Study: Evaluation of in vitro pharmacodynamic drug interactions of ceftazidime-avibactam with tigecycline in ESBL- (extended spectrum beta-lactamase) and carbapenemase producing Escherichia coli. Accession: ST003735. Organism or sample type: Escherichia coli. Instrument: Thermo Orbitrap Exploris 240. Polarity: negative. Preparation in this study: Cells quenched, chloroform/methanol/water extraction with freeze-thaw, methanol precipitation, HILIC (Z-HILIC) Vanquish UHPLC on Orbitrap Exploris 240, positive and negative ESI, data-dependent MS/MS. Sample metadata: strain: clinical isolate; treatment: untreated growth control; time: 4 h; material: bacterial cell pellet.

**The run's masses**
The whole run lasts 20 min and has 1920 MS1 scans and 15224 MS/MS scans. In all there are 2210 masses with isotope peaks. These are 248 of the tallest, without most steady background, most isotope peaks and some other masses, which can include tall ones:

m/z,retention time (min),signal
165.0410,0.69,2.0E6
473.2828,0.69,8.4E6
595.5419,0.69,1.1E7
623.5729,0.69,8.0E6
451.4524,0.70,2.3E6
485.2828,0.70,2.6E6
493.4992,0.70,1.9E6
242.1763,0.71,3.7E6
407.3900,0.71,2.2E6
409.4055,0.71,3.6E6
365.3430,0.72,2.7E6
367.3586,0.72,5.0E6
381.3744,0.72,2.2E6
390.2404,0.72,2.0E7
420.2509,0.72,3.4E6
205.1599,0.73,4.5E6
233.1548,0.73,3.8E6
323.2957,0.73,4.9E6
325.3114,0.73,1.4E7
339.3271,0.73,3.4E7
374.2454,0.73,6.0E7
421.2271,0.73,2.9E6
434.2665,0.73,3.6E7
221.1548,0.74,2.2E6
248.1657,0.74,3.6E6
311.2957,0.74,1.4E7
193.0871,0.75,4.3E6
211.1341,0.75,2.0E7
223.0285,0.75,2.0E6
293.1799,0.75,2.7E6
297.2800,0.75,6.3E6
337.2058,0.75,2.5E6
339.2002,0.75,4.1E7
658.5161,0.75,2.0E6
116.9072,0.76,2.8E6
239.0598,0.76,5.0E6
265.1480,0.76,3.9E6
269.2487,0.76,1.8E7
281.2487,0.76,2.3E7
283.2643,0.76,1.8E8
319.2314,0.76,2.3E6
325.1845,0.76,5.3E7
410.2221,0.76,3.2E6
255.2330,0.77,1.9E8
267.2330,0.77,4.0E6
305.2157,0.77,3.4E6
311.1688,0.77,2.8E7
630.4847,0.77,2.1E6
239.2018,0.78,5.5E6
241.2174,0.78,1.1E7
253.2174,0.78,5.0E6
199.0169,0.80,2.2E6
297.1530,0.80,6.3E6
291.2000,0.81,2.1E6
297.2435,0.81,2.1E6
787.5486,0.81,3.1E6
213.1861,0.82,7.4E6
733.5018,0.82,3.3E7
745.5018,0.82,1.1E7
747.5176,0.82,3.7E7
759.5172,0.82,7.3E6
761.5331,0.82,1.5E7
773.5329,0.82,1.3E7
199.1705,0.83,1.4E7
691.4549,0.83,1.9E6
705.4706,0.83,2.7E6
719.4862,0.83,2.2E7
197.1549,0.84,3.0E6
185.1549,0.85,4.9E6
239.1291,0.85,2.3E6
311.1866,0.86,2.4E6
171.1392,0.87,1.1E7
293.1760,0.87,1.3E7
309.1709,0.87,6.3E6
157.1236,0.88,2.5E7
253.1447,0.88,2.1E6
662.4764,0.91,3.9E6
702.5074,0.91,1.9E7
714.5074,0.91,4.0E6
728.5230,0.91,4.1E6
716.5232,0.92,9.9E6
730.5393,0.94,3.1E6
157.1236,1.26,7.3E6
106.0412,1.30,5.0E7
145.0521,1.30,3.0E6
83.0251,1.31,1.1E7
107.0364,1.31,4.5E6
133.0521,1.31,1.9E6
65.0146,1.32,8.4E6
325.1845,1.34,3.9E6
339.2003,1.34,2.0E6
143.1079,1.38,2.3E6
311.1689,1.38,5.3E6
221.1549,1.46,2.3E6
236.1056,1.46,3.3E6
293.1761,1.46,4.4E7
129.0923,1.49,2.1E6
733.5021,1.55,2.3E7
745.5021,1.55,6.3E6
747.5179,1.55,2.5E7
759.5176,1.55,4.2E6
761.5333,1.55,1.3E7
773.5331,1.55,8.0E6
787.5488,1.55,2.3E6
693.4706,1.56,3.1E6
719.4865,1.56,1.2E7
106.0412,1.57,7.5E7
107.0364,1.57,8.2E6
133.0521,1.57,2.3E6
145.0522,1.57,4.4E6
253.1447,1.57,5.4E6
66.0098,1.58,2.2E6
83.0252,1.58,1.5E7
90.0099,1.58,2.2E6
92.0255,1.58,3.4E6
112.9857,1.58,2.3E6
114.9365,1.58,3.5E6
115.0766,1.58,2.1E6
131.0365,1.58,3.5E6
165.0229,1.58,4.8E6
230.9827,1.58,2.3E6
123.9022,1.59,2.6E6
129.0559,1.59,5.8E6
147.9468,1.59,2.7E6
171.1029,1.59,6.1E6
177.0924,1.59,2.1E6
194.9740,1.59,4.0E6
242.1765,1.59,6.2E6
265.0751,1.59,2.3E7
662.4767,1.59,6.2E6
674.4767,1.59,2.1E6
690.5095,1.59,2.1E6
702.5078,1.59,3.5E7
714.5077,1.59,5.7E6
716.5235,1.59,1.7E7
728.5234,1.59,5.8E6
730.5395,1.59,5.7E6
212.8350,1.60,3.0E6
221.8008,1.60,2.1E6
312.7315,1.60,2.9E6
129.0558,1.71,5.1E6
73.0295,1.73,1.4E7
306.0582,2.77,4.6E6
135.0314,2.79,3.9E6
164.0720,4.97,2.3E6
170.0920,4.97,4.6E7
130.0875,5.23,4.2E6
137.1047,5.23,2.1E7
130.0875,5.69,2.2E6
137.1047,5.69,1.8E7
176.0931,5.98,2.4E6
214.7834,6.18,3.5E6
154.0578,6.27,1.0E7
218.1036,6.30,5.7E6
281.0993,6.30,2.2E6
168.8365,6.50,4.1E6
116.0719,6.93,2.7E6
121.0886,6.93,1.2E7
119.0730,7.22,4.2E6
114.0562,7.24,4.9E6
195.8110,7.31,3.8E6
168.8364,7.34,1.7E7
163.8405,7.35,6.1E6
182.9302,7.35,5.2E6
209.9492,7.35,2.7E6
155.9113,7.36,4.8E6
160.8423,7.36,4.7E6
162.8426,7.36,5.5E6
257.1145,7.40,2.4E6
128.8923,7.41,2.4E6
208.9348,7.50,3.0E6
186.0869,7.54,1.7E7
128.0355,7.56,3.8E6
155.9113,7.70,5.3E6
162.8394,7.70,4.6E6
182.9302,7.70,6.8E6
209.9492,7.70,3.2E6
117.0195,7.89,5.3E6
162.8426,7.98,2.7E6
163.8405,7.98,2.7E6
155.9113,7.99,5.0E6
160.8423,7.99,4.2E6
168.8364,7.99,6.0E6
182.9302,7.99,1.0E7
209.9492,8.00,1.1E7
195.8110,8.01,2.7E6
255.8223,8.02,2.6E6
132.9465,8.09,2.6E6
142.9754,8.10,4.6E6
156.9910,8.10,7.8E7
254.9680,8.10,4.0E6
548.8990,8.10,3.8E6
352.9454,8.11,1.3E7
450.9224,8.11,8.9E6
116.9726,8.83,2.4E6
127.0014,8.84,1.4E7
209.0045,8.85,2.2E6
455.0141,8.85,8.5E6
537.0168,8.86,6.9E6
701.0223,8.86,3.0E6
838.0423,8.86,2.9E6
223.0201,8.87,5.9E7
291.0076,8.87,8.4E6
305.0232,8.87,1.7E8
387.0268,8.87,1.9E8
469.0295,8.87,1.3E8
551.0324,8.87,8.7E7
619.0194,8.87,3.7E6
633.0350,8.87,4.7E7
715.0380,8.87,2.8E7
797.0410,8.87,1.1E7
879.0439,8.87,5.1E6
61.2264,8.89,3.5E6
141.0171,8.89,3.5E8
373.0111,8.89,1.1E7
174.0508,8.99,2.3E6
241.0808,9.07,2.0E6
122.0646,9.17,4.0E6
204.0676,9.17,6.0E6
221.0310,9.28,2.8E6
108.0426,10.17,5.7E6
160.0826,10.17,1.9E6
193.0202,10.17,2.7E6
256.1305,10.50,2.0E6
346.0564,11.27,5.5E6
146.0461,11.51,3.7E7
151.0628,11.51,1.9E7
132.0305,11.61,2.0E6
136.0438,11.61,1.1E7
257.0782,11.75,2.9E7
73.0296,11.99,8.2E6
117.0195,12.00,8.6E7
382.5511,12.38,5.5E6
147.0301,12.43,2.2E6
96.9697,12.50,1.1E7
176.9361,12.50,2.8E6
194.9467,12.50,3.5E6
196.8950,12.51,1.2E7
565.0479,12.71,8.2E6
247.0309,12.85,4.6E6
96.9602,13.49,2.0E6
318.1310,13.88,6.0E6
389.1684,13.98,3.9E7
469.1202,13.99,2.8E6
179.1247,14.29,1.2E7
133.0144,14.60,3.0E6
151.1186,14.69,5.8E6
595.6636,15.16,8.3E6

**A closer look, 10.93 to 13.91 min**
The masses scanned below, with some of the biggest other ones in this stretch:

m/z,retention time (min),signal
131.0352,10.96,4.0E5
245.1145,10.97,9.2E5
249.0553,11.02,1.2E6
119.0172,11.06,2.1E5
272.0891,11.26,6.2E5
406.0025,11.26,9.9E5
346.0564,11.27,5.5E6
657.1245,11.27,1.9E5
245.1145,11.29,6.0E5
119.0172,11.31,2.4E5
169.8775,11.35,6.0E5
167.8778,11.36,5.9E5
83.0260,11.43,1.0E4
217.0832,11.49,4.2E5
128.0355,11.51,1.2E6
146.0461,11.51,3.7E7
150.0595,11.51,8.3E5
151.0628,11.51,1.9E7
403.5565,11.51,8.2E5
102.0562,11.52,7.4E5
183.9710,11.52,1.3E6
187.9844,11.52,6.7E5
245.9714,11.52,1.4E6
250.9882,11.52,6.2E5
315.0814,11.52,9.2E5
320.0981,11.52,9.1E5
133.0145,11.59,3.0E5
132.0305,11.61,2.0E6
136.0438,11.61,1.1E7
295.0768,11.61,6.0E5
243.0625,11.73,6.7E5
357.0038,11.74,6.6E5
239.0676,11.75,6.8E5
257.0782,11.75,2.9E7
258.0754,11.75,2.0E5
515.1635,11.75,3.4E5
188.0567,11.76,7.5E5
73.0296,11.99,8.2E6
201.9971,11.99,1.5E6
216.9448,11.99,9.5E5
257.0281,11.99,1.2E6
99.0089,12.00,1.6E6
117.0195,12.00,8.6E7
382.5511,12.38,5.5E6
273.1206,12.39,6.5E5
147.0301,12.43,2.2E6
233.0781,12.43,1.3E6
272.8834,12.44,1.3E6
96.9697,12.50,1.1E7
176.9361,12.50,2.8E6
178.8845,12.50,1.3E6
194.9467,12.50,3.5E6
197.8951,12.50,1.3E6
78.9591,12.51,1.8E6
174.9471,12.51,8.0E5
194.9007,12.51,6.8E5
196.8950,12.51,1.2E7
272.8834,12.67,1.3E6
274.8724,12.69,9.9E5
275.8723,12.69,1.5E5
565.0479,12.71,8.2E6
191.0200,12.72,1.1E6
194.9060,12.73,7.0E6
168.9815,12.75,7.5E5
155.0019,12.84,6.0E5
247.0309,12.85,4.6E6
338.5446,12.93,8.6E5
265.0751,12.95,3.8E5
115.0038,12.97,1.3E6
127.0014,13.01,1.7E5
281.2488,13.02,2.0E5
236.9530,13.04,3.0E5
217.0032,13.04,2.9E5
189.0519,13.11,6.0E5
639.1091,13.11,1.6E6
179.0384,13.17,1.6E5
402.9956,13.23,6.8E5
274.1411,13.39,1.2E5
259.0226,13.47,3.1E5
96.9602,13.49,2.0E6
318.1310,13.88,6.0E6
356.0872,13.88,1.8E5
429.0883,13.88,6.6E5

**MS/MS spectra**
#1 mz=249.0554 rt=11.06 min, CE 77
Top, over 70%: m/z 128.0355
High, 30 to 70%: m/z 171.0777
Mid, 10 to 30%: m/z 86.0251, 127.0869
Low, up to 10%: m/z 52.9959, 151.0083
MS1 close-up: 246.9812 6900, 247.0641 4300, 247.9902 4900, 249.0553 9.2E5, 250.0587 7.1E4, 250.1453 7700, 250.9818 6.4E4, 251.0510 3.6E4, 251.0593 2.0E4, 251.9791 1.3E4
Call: gamma-Glutamylcysteine, NC(CCC(=O)NC(CS)C(=O)O)C(=O)O; C8H14N2O5S, [M-H]-. No standard was run.
Structure candidates for C8H14N2O5S [M-H]-, most likely first: gamma-Glutamylcysteine, NC(CCC(=O)NC(CS)C(=O)O)C(=O)O 91% | none of these 9%
Annotated peaks: 86.0251: C3H4NO2- | 127.0869: C6H11N2O- | 128.0355: C5H6NO3- (piece *C(=O)CCC(N)C(=O)O) | 171.0777: C7H11N2O3-

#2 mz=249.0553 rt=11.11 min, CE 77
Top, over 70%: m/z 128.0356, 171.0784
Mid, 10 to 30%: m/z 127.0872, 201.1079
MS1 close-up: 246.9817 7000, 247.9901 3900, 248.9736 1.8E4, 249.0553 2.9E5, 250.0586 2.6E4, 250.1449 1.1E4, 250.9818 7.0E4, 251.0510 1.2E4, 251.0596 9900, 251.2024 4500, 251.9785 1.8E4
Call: gamma-Glutamylcysteine, NC(CCC(=O)NC(CS)C(=O)O)C(=O)O; C8H14N2O5S, [M-H]-. No standard was run. Class: Carboxylic acids and derivatives.
Structure candidates for C8H14N2O5S [M-H]-, most likely first: gamma-Glutamylcysteine, NC(CCC(=O)NC(CS)C(=O)O)C(=O)O 90% | none of these 10%
Annotated peaks: 127.0872: C6H11N2O- | 128.0356: C5H6NO3- (piece *C(=O)CCC(N)C(=O)O) | 171.0784: C7H11N2O3-

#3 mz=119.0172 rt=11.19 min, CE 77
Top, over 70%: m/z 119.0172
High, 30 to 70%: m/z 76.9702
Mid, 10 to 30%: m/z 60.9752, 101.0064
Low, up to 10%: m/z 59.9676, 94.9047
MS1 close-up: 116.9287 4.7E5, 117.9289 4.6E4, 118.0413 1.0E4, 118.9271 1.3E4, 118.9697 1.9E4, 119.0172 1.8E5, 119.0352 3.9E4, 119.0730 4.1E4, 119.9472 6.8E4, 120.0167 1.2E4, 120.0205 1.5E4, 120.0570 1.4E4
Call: Tentative composition C4H7O2S-. Class: Sulfonyls.
Annotated peaks: 60.9752: CHOS- | 76.9702: CHO2S- | 101.0064: C4H5OS- | 119.0172: C4H7O2S- (precursor)

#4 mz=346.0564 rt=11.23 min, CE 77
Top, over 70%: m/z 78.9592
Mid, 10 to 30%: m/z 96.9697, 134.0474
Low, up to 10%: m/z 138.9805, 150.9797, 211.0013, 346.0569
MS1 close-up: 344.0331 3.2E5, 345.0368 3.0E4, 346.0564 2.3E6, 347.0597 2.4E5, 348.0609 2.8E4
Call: Level 2: adenosine 5'-monophosphate | C10H14N5O7P | [M-H]- | c1(N)ncnc2c1ncn2C1OC(COP(=O)(O)O)C(O)C1O Could also be 3'-AMP (Nc1ncnc2c1ncn2C1OC(CO)C(OP(=O)(O)O)C1O).
Annotated peaks: 78.9592: O3P- | 96.9697: H2O4P- | 134.0474: C5H4N5- | 138.9805: C2H4O5P- | 150.9797: C3H4O5P- | 211.0013: C5H8O7P- | 346.0569: C10H13N5O7P- (precursor)

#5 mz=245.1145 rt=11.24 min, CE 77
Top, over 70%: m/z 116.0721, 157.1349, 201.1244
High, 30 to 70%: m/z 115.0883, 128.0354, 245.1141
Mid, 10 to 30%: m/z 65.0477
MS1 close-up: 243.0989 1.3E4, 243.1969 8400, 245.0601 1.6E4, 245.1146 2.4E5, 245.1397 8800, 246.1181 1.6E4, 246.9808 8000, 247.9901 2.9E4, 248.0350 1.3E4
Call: Composition C10H17N2O5-; not identified further. Class: Carboxylic acids and derivatives.
Annotated peaks: 115.0883: C5H11N2O- | 116.0721: C5H10NO2- | 128.0354: C5H6NO3- | 157.1349: C8H17N2O- | 201.1244: C9H17N2O3- | 245.1141: C10H17N2O5- (precursor)

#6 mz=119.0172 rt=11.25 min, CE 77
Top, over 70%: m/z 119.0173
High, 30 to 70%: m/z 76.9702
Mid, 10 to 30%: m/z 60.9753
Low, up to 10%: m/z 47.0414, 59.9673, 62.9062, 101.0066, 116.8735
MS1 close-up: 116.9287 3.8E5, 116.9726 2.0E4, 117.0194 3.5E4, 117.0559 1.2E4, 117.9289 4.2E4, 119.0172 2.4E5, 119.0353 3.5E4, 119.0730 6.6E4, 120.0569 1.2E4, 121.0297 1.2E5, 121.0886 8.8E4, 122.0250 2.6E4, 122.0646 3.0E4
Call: Tentative composition C4H7O2S-. Class: Sulfonyls.
Annotated peaks: 60.9753: CHOS- | 76.9702: CHO2S- | 101.0066: C4H5OS- | 119.0173: C4H7O2S- (precursor)

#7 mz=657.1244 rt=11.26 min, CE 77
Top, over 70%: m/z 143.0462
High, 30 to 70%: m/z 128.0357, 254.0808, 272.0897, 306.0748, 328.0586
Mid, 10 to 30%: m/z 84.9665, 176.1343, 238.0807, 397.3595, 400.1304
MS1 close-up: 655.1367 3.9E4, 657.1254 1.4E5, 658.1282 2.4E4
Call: Formula: undetermined. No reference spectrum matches.

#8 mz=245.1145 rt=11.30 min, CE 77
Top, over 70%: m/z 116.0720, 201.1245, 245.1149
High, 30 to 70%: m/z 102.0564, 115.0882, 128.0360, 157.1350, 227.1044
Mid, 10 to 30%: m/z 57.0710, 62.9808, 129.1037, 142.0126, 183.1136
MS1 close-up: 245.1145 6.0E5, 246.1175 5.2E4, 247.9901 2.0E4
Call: Level 2: Val-Glu | C10H18N2O5 | [M-H]- | O=C(O)C(CCC(=O)O)NC(=O)C(N)C(C)C.
Annotated peaks: 102.0564: C4H8NO2- | 115.0882: C5H11N2O- (piece *NC(=O)C(N)C(C)C) | 116.0720: C5H10NO2- | 128.0360: C5H6NO3- | 157.1350: C8H17N2O- | 183.1136: C9H15N2O2- | 201.1245: C9H17N2O3- | 227.1044: C10H15N2O4- | 245.1149: C10H17N2O5- (precursor)

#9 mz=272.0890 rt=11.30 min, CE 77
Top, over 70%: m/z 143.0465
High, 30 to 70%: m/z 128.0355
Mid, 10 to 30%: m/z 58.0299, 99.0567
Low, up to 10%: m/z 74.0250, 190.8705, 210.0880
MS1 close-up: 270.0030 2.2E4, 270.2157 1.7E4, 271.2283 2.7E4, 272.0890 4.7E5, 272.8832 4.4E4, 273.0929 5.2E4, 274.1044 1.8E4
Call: Composition C10H14N3O6-; not identified further.
Annotated peaks: 58.0299: C2H4NO- | 74.0250: C2H4NO2- | 99.0567: C4H7N2O- | 128.0355: C5H6NO3- | 143.0465: C5H7N2O3- | 210.0880: C9H12N3O3-

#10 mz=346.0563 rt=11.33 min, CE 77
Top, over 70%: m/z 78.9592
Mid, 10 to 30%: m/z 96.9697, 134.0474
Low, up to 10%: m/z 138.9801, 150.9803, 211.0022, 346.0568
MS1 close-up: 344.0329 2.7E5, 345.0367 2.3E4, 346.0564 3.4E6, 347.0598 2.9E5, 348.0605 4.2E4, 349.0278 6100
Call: [M-H]-, C10H14N5O7P, Nc1ncnc2c1ncn2C1OC(COP(=O)(O)O)C(O)C1O, adenosine 5'-monophosphate [level 2] The isomer 3'-AMP (Nc1ncnc2c1ncn2C1OC(CO)C(OP(=O)(O)O)C1O) fits about as well.
Annotated peaks: 78.9592: O3P- | 96.9697: H2O4P- | 134.0474: C5H4N5- | 138.9801: C2H4O5P- | 150.9803: C3H4O5P- | 346.0568: C10H13N5O7P- (precursor)

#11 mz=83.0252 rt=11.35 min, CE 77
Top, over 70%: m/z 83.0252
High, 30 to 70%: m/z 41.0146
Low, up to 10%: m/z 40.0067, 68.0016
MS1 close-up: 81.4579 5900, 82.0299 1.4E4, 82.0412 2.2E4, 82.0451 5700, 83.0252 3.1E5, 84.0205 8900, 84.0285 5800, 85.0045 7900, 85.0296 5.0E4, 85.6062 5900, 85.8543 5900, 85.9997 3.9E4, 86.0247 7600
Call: Ion C3H3N2O-, likely [M-H]- of C3H4N2O; structure open.
Structure candidates for C3H4N2O [M-H]-, most likely first: N-cyanoacetamide, CC(=O)NC#N 43% | none of these 57%
Annotated peaks: 68.0016: C2N2O-• | 83.0252: C3H3N2O- (precursor)

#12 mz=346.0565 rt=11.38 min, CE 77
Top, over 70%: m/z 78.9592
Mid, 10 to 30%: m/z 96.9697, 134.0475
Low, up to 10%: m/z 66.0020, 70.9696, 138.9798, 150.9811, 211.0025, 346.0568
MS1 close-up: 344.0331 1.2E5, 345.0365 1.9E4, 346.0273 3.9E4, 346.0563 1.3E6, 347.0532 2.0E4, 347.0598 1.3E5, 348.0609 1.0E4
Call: [M-H]- of adenosine 5'-monophosphate (C10H14N5O7P); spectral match. Nc1ncnc2c1ncn2C1OC(COP(=O)(O)O)C(O)C1O Ambiguous: 3'-AMP (Nc1ncnc2c1ncn2C1OC(CO)C(OP(=O)(O)O)C1O) fits too.
Annotated peaks: 78.9592: O3P- | 96.9697: H2O4P- | 134.0475: C5H4N5- | 138.9798: C2H4O5P- | 211.0025: C6H4N4O3P- | 346.0568: C10H13N5O7P- (precursor)

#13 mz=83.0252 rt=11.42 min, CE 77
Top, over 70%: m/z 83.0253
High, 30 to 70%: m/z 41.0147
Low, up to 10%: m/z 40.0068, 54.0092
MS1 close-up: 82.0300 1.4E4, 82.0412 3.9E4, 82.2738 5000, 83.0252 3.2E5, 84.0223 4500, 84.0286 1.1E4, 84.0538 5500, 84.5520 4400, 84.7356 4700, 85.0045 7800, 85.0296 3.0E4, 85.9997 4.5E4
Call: Composition C3H3N2O-; not identified further.
Structure candidates for C3H4N2O [M-H]-, most likely first: Cyanoacetamide, N#CCC(N)=O 34% | 1,3-Dihydroimidazol-2-one, O=c1[nH]cc[nH]1 7% | 2-aminoacetyl cyanide, N#CC(=O)CN 6% | none of these 53%

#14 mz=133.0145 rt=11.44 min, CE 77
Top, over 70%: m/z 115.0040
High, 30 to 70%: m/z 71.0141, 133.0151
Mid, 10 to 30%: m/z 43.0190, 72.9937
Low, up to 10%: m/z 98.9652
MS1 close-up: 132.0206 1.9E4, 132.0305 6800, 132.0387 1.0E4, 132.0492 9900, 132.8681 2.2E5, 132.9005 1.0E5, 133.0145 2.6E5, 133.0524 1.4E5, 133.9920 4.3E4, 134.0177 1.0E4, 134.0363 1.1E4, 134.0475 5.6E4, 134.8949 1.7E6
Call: Composition C4H5O5-; not identified further.
Annotated peaks: 43.0190: C2H3O- | 71.0141: C3H3O2- | 72.9937: C2HO3- | 115.0040: C4H3O4- | 133.0151: C4H5O5- (precursor)

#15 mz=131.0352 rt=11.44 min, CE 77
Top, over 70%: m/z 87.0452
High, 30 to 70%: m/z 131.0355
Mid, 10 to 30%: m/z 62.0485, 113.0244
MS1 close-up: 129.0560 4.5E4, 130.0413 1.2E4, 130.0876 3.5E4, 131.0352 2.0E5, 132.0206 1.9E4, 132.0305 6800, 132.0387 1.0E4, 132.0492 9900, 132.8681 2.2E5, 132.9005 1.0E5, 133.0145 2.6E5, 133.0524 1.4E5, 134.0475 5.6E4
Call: Composition C5H7O4-; not identified further.
Annotated peaks: 87.0452: C4H7O2- | 113.0244: C5H5O3- | 131.0355: C5H7O4- (precursor)

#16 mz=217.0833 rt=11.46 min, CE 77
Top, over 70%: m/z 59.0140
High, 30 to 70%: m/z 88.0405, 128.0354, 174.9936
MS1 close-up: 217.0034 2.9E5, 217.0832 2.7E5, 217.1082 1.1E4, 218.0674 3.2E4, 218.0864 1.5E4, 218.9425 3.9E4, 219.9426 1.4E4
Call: Composition C8H13N2O5-; not identified further.
Annotated peaks: 59.0140: C2H3O2- | 88.0405: C3H6NO2- | 128.0354: C5H6NO3-

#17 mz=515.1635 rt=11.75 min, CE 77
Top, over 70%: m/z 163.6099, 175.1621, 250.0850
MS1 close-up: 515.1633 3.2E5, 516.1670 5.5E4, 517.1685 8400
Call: Composition C20H27N4O12-; not identified further. This ion alone may not settle the call. Some main peaks are unassigned, so the spectrum may be mixed.

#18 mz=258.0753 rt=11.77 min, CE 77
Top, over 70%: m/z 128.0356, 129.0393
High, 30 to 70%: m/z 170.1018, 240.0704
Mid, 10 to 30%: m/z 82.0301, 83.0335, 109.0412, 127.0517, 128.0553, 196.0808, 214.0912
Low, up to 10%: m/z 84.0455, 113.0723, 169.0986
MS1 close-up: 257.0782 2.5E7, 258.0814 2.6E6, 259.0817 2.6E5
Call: Formula: undetermined. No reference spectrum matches. The spectrum may be mixed.

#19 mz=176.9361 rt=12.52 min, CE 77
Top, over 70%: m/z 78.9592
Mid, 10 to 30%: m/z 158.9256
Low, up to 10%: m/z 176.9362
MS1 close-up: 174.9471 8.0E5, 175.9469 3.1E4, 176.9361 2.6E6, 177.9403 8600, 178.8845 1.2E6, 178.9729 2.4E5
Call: Likely inorganic or metal-containing ion. This scan alone may not settle the call.

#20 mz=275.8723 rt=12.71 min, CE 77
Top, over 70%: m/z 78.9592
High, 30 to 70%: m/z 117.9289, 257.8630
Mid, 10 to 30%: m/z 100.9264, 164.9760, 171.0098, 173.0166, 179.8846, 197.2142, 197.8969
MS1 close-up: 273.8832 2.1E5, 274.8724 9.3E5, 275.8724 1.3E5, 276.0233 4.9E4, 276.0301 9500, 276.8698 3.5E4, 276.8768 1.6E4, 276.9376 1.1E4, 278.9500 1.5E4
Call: Likely inorganic or metal-containing ion.

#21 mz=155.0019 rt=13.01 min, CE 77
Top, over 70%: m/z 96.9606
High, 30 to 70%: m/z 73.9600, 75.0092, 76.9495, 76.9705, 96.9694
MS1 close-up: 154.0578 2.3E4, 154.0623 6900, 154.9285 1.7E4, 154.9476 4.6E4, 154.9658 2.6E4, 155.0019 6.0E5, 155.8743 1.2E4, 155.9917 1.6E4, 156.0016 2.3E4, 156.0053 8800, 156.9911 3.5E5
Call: Likely inorganic or metal-containing ion.

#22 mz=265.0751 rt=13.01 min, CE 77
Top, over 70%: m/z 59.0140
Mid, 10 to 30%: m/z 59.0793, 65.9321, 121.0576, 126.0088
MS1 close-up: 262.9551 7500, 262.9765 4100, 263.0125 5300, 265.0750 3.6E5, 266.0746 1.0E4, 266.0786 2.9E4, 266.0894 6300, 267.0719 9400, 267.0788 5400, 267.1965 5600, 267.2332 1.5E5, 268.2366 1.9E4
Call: Tentative composition C10H17O6S-. This scan alone may not settle the call.
Annotated peaks: 59.0140: C2H3O2-

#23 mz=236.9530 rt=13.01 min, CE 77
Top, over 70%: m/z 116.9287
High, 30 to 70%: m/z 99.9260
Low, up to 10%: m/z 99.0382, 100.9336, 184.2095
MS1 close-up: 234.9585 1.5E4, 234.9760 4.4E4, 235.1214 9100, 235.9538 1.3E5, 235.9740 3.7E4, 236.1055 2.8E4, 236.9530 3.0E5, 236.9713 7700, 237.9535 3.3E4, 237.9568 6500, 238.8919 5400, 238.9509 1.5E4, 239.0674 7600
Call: Likely inorganic or metal-containing ion. This scan alone may not settle the call.

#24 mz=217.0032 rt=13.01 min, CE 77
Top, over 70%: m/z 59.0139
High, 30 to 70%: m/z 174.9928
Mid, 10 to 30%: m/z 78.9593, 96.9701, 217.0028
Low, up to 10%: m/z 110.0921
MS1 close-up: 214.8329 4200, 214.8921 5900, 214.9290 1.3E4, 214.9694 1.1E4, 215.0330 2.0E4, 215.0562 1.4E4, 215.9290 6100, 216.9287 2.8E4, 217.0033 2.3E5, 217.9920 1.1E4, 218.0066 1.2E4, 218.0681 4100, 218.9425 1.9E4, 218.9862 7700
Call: Precursor loses C2H2O to 174.9928. Candidate ion formulas, none certain: C4H11O6P2- 0.44. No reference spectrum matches.

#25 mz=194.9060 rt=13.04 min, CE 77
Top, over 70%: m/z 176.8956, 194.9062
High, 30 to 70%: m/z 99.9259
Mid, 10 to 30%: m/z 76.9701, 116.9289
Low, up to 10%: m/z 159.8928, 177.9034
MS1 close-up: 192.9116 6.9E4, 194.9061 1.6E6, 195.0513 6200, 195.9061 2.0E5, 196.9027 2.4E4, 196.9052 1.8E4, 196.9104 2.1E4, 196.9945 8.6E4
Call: Likely inorganic or metal-containing ion.

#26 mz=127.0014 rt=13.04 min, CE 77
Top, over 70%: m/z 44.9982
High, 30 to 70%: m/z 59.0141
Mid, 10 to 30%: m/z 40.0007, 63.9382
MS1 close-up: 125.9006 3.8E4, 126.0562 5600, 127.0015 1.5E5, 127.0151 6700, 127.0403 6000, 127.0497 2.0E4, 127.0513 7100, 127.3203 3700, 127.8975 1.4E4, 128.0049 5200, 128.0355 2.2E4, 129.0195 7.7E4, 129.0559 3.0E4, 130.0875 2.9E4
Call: Likely salt cluster ion: C3H4O4Na-. This scan alone may not settle the call.

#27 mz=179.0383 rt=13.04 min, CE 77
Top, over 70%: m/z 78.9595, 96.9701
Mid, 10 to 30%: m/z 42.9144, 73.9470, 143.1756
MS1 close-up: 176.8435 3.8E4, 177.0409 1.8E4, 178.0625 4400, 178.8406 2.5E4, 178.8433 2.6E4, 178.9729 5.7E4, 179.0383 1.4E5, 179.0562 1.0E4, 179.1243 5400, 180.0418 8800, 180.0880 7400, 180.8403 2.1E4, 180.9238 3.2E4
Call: Likely inorganic or metal-containing ion.

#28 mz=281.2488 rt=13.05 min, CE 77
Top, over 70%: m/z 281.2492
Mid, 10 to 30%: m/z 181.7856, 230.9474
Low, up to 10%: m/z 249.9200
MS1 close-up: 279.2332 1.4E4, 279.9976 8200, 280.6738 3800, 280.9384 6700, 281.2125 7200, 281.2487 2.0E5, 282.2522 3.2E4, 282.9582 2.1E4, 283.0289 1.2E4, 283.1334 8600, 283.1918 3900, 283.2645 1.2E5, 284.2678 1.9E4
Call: Composition C18H33O2-; not identified further.

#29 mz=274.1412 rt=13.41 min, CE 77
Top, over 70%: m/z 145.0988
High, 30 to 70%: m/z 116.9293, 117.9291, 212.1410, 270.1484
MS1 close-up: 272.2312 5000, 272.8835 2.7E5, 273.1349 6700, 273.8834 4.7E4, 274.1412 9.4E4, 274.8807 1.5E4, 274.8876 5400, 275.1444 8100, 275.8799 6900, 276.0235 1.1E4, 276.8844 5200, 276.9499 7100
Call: [M-H]- of C11H21N3O5; a weak lead is NC(CCCCNC(=O)CCC(N)C(=O)O)C(=O)O or something close to it.
Structure candidates for C11H21N3O5 [M-H]-, most likely first: NC(CCCCNC(=O)CCC(N)C(=O)O)C(=O)O 40% | gamma-Glutamyllysine, NCCCCC(NC(=O)CCC(N)C(=O)O)C(=O)O 6% | none of these 54%
Annotated peaks: 145.0988: C6H13N2O2- | 212.1410: C10H18N3O2-

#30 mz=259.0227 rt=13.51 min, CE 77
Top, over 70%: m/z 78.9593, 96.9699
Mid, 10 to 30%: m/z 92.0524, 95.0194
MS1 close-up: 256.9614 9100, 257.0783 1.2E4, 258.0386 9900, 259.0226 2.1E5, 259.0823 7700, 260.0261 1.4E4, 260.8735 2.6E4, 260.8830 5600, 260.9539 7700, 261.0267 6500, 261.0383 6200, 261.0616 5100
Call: Ion C6H12O9P-, likely [M-H]- of C6H13O9P; structure open.
Annotated peaks: 78.9593: O3P- | 96.9699: H2O4P-

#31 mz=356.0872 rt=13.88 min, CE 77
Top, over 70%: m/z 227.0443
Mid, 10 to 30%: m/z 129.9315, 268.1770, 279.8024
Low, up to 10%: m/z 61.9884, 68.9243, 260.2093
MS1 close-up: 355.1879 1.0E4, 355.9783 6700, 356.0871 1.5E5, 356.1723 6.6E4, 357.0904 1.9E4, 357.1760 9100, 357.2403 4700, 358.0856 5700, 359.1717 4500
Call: Precursor loses C5H7NO3 to 227.0443. Candidate ion formulas, none certain: C10H19N3O9P- 0.24. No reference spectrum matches.

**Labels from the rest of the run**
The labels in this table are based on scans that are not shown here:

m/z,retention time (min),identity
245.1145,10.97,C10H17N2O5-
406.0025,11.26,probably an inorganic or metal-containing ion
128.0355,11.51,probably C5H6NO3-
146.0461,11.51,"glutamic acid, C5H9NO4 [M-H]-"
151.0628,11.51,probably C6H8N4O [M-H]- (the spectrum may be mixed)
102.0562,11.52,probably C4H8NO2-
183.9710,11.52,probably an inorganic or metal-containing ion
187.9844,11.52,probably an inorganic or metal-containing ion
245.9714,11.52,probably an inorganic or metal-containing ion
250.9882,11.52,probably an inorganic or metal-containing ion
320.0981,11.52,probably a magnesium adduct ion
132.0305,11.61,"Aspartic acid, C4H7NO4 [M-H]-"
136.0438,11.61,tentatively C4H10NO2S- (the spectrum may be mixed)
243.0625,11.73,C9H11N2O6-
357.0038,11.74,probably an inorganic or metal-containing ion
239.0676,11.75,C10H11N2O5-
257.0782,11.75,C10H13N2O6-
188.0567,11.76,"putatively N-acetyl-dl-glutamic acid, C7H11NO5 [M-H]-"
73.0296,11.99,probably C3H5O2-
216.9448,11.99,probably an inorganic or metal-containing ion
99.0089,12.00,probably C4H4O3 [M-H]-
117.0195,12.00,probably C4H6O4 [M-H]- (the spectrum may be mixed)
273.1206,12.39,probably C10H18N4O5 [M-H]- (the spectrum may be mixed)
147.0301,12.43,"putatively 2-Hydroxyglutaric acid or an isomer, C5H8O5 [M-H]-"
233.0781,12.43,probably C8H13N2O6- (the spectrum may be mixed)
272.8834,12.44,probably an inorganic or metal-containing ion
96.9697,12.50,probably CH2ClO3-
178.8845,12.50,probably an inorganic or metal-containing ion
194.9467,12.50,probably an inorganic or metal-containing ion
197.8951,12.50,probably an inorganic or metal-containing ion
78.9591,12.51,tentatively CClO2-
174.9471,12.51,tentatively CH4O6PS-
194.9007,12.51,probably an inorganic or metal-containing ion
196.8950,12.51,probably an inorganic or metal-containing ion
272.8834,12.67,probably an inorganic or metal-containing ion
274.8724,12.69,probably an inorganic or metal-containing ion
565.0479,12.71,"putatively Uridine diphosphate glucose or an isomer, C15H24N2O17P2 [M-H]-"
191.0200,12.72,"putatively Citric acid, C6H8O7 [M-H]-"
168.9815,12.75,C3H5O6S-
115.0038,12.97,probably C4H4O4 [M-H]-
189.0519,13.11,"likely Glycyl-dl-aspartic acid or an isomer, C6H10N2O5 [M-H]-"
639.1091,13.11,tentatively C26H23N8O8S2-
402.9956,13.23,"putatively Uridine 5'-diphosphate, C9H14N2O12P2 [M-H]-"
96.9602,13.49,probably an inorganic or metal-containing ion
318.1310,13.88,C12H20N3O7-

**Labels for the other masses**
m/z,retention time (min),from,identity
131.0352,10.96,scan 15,C5H7O4-
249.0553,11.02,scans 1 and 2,"gamma-Glutamylcysteine, C8H14N2O5S [M-H]-"
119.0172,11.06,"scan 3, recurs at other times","tentatively C4H7O2S- (perhaps background, or a peak's tail)"
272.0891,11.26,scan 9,C10H14N3O6-
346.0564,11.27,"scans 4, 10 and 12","putatively adenosine 5'-monophosphate or an isomer, C10H14N5O7P [M-H]-"
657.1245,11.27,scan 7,unknown
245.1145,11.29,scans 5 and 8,"putatively Val-Glu, C10H18N2O5 [M-H]-"
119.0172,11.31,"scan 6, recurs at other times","tentatively C4H7O2S- (perhaps background, or a peak's tail)"
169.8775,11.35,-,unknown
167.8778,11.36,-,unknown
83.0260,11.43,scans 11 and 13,probably C3H4N2O [M-H]-
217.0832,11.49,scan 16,C8H13N2O5-
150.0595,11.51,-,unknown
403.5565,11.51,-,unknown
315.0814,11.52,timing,probably [2M+Na-2H]- of the molecule that gives 146.0461 (glutamic acid)
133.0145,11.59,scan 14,C4H5O5-
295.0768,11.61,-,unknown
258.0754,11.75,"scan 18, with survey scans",probably an isotope peak of 257.0782
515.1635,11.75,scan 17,probably C20H27N4O12- (the spectrum may be mixed)
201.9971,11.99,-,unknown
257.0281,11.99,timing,probably [2M+Na-2H]- of the molecule that gives 117.0195 (C4H6O4)
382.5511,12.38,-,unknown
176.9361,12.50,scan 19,probably an inorganic or metal-containing ion
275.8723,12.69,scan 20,probably an inorganic or metal-containing ion
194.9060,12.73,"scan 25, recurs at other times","probably an inorganic or metal-containing ion (perhaps background, or a peak's tail)"
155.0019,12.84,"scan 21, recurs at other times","probably an inorganic or metal-containing ion (perhaps background, or a peak's tail)"
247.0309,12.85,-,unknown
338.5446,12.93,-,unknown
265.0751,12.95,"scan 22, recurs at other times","tentatively C10H17O6S- (perhaps background, or a peak's tail)"
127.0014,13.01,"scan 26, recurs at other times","probably a salt cluster ion (perhaps background, or a peak's tail)"
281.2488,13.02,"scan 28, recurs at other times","probably C18H33O2- (perhaps background, or a peak's tail)"
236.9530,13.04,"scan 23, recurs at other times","probably an inorganic or metal-containing ion (perhaps background, or a peak's tail)"
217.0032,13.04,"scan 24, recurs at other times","unknown (perhaps background, or a peak's tail)"
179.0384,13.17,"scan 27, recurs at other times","probably an inorganic or metal-containing ion (perhaps background, or a peak's tail)"
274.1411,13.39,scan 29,"tentatively NC(CCCCNC(=O)CCC(N)C(=O)O)C(=O)O or an isomer, C11H21N3O5 [M-H]-"
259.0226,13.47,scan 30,probably C6H13O9P [M-H]-
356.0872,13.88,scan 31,unknown
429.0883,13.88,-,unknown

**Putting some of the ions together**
- At 11.51 min, 2 masses probably come from one molecule, glutamic acid (C5H9NO4): 146.0461 [M-H]- and 315.0814 [2M+Na-2H]-.
- At 12.00 min, 2 masses probably come from one molecule, C4H6O4: 117.0195 [M-H]- and 257.0281 [2M+Na-2H]-.